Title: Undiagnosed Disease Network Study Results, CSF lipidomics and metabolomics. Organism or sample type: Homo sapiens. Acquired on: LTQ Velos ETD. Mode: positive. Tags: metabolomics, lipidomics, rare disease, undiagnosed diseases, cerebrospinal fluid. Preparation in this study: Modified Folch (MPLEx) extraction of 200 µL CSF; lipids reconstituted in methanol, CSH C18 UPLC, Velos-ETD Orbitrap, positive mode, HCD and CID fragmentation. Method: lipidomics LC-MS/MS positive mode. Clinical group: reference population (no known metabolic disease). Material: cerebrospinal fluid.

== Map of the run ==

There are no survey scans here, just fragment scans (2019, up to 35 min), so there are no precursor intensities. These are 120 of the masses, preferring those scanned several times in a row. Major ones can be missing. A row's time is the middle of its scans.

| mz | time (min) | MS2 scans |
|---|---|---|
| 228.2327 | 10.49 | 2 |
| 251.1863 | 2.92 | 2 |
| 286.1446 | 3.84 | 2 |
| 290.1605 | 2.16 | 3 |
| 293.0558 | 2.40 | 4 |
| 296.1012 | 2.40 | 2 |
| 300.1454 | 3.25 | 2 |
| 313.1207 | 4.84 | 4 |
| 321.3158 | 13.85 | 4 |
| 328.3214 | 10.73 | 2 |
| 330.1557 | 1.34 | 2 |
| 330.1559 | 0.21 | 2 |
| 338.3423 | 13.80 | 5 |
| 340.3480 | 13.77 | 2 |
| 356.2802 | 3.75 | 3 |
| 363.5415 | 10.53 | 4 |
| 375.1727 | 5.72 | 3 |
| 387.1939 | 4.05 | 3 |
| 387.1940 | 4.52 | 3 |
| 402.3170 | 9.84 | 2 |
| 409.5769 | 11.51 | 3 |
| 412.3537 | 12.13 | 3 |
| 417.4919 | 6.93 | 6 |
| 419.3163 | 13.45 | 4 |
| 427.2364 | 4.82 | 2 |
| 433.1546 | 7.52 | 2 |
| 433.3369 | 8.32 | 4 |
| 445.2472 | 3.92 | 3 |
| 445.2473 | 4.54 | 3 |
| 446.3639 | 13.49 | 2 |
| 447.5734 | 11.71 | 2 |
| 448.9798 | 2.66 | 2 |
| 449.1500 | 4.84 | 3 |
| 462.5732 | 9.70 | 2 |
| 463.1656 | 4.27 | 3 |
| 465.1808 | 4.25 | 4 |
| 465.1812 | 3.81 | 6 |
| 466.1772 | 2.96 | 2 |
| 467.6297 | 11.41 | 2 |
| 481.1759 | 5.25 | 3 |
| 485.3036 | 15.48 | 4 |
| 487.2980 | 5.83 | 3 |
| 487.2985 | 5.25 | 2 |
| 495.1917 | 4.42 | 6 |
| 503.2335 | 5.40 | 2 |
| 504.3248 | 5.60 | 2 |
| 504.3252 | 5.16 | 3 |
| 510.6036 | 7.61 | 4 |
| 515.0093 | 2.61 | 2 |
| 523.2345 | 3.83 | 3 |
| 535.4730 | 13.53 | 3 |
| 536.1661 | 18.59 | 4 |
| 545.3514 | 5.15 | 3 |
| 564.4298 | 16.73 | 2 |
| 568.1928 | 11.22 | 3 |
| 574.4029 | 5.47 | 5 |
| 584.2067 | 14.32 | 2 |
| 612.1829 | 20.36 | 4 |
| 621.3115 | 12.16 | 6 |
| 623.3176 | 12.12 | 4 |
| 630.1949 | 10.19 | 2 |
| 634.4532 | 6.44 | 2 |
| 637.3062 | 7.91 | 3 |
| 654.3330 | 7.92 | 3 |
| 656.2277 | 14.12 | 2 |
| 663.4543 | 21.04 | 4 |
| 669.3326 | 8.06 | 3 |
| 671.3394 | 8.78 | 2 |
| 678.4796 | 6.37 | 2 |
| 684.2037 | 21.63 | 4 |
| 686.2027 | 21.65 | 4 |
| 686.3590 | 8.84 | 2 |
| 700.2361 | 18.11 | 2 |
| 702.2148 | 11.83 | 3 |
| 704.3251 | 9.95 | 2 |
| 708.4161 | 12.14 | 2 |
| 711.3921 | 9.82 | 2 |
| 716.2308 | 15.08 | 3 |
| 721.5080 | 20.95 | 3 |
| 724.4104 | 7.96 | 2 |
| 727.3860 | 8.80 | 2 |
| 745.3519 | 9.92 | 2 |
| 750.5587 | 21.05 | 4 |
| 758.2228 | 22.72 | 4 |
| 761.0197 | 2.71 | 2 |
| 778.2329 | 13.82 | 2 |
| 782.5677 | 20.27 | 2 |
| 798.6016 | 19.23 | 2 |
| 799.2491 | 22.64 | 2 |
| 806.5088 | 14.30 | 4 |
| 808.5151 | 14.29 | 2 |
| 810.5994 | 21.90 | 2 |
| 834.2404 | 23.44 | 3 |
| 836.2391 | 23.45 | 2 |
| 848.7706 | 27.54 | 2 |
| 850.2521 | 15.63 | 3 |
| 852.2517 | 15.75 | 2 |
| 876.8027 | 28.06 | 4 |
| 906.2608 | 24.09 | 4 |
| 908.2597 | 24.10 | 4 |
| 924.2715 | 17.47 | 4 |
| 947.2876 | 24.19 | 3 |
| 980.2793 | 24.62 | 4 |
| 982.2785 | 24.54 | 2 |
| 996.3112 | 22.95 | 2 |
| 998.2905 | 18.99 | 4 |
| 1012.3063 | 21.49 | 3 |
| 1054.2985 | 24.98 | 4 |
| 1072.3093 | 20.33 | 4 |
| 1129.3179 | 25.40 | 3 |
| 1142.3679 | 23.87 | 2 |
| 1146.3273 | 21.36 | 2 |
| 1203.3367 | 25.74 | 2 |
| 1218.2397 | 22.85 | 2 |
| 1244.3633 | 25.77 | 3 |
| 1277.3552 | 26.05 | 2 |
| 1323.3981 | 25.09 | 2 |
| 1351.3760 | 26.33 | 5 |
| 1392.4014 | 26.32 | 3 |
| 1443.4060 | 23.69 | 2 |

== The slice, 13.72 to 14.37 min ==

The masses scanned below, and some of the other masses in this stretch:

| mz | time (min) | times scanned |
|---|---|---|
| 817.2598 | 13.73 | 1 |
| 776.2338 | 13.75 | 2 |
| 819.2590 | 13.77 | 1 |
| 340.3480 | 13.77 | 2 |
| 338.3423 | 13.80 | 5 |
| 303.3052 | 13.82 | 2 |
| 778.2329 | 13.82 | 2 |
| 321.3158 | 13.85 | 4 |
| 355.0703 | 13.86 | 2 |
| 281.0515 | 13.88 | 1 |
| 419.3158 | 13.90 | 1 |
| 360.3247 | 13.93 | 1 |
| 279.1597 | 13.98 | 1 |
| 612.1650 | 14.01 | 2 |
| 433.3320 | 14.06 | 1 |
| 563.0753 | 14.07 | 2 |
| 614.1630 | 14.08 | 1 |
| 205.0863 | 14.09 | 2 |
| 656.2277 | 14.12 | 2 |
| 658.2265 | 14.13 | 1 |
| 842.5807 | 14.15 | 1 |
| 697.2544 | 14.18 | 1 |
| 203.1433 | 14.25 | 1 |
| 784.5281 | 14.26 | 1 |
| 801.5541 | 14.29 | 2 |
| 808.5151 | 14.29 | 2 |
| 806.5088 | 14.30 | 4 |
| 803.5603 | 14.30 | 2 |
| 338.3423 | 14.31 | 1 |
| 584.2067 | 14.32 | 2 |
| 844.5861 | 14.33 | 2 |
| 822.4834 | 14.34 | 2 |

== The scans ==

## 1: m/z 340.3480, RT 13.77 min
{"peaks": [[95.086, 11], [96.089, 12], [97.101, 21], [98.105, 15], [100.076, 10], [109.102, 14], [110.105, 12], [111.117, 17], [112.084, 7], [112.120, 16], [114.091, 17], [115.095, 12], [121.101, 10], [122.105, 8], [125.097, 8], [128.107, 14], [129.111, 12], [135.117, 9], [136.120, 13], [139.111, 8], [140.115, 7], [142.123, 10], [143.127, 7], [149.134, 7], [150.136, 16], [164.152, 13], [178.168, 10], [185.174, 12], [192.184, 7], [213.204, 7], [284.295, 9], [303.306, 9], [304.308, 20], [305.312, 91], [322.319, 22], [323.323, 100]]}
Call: Neutral losses: NH3 to 323.323, H2O + NH3 to 305.312. By mass alone: 135.117 C10H15+, 128.107 C7H14NO+, 125.097 C8H13O+, 114.091 C6H12NO+, 111.117 C8H15+, 109.102 C8H13+, 100.076 C5H10NO+, 97.101 C7H13+, 95.086 C7H11+.

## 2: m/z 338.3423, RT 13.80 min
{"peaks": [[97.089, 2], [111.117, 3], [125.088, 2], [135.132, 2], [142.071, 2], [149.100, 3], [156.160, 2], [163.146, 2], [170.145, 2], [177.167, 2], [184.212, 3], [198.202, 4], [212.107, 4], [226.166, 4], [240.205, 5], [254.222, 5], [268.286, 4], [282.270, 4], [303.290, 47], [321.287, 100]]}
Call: Best ion formula, uncertain: C22H44NO+. This scan alone may not settle the call. Some main peaks are unassigned, so the spectrum may be mixed.

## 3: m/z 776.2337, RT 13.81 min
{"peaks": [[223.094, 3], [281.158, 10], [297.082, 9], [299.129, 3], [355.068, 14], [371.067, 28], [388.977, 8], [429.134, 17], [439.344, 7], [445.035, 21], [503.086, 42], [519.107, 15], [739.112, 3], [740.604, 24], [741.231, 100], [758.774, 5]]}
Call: Likely siloxane background ion. This scan alone may not settle the call.

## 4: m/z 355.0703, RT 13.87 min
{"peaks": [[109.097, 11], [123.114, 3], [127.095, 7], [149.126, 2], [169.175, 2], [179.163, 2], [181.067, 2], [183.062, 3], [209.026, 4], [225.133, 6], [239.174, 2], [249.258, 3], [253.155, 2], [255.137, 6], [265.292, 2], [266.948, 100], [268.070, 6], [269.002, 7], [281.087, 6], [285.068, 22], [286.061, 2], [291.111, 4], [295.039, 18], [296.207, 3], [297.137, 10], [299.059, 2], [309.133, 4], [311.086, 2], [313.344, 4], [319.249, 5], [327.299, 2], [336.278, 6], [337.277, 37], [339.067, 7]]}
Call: Likely siloxane background ion. This scan alone may not settle the call.

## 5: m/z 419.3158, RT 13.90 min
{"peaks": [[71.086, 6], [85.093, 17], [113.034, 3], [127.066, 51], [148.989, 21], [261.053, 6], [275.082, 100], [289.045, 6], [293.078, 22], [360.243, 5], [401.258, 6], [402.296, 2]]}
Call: Best ion formula, uncertain: C26H43O4+. This scan alone may not settle the call. Some main peaks are unassigned, so the spectrum may be mixed.

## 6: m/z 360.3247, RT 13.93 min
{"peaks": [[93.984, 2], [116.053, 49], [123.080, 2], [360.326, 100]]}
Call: The ion is C22H43NNaO+. This ion alone may not settle the call.

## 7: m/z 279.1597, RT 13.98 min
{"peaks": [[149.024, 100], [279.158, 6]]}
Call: [M+H]+ of C16H22O4; a weak lead is Diisobutyl phthalate, CC(C)COC(=O)c1ccccc1C(=O)OCC(C)C or something close to it. Likely class: Benzene and substituted derivatives.
Fragment ions:
- m/z 279.158 C16H23O4+ (precursor)
- m/z 149.024 C8H5O3+ loss of C8H18O

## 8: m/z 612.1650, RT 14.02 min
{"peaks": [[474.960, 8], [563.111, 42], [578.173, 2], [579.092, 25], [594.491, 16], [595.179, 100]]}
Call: Likely siloxane background ion. This scan alone may not settle the call.

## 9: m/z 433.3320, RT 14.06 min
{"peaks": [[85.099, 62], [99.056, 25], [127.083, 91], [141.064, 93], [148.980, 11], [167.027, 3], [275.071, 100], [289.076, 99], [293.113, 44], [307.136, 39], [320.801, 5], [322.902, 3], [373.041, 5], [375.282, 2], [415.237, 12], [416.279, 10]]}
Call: Best ion formula, uncertain: C27H45O4+. This scan alone may not settle the call. Some main peaks are unassigned, so the spectrum may be mixed.

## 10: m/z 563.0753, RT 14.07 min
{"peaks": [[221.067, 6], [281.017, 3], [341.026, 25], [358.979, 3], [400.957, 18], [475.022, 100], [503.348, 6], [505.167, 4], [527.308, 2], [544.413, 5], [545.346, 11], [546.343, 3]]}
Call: Likely siloxane background ion. This scan alone may not settle the call.

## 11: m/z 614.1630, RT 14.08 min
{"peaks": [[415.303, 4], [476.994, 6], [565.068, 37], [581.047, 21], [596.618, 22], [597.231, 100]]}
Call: Likely siloxane background ion. This scan alone may not settle the call.

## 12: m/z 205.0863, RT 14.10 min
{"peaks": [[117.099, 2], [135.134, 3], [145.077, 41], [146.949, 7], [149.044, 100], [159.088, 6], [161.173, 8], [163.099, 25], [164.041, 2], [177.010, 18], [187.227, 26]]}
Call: The ion is C12H13O3+. This scan alone may not settle the call. Some main peaks are unassigned, so the spectrum may be mixed.

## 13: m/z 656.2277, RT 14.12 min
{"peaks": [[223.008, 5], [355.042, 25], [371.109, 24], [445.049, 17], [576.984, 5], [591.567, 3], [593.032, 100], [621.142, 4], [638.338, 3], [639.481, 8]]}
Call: Likely siloxane background ion. This scan alone may not settle the call.

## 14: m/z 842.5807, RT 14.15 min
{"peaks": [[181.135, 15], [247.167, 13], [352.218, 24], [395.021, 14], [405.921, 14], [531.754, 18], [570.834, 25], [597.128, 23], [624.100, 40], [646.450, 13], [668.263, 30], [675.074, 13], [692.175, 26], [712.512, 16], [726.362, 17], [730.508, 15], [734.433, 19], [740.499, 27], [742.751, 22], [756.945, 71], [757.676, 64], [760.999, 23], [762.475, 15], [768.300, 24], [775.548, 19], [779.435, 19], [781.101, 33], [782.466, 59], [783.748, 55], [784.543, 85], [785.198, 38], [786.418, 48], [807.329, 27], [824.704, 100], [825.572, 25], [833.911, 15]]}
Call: Best ion formula, uncertain: C50H76N5O6+. This ion alone may not settle the call.

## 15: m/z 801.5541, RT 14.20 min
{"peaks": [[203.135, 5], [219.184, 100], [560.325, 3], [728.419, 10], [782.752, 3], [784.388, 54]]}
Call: Tentatively Irganox 3114, CC(C)(C)c1cc(Cn2c(=O)n(Cc3cc(C(C)(C)C)c(O)c(C(C)(C)C)c3)c(=O)n(Cc3cc(C(C)(C)C)c(O)c(C(C)(C)C)c3)c2=O)cc(C(C)(C)C)c1O (C48H69N3O6, [M+NH4]+). Likely class: Benzene and substituted derivatives. This scan alone may not settle the call.
Possible structures for C48H69N3O6 [M+NH4]+ (probability):
- 62% Irganox 3114, CC(C)(C)c1cc(Cn2c(=O)n(Cc3cc(C(C)(C)C)c(O)c(C(C)(C)C)c3)c(=O)n(Cc3cc(C(C)(C)C)c(O)c(C(C)(C)C)c3)c2=O)cc(C(C)(C)C)c1O
- 38% other

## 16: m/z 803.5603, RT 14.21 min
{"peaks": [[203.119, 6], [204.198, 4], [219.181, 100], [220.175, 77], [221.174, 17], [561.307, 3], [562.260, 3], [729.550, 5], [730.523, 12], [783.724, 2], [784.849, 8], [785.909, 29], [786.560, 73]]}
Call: Best ion formula, uncertain: C48H73N4O6+. The selected precursor is its M+2 isotope peak.

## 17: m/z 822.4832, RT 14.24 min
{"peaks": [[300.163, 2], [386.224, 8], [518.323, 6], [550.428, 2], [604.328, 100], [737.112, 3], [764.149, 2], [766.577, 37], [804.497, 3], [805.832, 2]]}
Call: Comes out with scan 15, and together they fit one molecule, C48H69N3O6, as [M+NH4]+ there and [M+K]+ here. So this ion is probably C48H69KN3O6+.
Fragment ions:
- m/z 604.328 C34H49KN2O5+•
- m/z 518.323 C28H44N3O6+
- m/z 386.224 C25H28N3O+

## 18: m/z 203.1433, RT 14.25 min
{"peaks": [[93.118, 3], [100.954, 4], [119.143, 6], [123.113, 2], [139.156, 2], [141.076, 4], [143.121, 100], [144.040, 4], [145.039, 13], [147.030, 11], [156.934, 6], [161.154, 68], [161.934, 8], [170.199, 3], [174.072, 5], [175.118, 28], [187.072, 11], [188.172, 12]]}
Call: Not annotated.

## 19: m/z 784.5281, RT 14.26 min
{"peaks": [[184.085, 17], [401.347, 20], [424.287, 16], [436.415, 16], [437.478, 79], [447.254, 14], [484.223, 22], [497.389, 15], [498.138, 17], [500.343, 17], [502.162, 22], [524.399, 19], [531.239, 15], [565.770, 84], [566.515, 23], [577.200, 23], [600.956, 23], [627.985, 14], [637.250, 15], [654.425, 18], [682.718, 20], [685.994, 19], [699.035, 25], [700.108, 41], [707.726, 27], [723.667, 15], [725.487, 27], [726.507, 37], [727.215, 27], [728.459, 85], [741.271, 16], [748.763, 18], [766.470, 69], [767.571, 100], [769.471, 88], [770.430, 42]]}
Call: Best ion formula, uncertain: C48H70N3O6+. This ion alone may not settle the call.

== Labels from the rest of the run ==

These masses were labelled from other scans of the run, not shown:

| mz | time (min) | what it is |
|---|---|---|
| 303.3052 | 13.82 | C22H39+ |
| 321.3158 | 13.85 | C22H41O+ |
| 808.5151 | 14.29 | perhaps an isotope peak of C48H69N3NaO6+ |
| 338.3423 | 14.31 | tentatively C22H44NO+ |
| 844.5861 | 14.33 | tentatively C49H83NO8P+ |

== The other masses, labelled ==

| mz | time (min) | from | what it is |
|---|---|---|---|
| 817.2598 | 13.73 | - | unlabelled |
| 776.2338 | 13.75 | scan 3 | probably a siloxane background ion |
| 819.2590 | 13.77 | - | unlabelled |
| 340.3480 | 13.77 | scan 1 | unlabelled |
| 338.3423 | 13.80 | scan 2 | tentatively C22H44NO+ (the spectrum may be mixed) |
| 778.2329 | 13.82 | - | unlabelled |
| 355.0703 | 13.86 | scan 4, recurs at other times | probably a siloxane background ion (perhaps background, or a peak's tail) |
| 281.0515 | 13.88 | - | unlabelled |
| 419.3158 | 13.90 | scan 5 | tentatively C26H43O4+ (the spectrum may be mixed) |
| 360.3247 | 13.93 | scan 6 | probably C22H43NNaO+ |
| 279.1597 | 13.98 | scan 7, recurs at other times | tentatively Diisobutyl phthalate or an isomer, C16H22O4 [M+H]+, usually a lab contaminant (perhaps background, or a peak's tail) |
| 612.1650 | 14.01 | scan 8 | probably a siloxane background ion |
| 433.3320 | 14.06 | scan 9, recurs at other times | tentatively C27H45O4+ (the spectrum may be mixed) (perhaps background, or a peak's tail) |
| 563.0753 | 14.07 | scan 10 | probably a siloxane background ion |
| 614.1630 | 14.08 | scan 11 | probably a siloxane background ion |
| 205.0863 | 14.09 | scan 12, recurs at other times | probably C12H13O3+ (the spectrum may be mixed) (perhaps background, or a peak's tail) |
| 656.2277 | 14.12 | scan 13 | probably a siloxane background ion |
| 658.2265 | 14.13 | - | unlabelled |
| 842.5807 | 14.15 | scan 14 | tentatively C50H76N5O6+ |
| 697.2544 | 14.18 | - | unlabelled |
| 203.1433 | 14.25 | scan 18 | unlabelled |
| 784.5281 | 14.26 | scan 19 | tentatively C48H70N3O6+ |
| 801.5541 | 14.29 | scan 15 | tentatively Irganox 3114, C48H69N3O6 [M+NH4]+, usually a lab contaminant |
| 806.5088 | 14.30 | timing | probably [M+Na]+ of the molecule that gives 801.5541 (tentatively Irganox 3114), usually a lab contaminant |
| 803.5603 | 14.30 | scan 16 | perhaps an isotope peak of C48H73N4O6+ |
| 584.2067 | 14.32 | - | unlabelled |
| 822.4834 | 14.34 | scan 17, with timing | probably [M+K]+ of the molecule that gives 801.5541 (tentatively Irganox 3114), usually a lab contaminant |

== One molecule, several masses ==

- At 14.29 min, 3 masses probably come from one molecule, tentatively Irganox 3114 (C48H69N3O6), usually a lab contaminant: 801.5541 [M+NH4]+, 806.5088 [M+Na]+ and 822.4834 [M+K]+.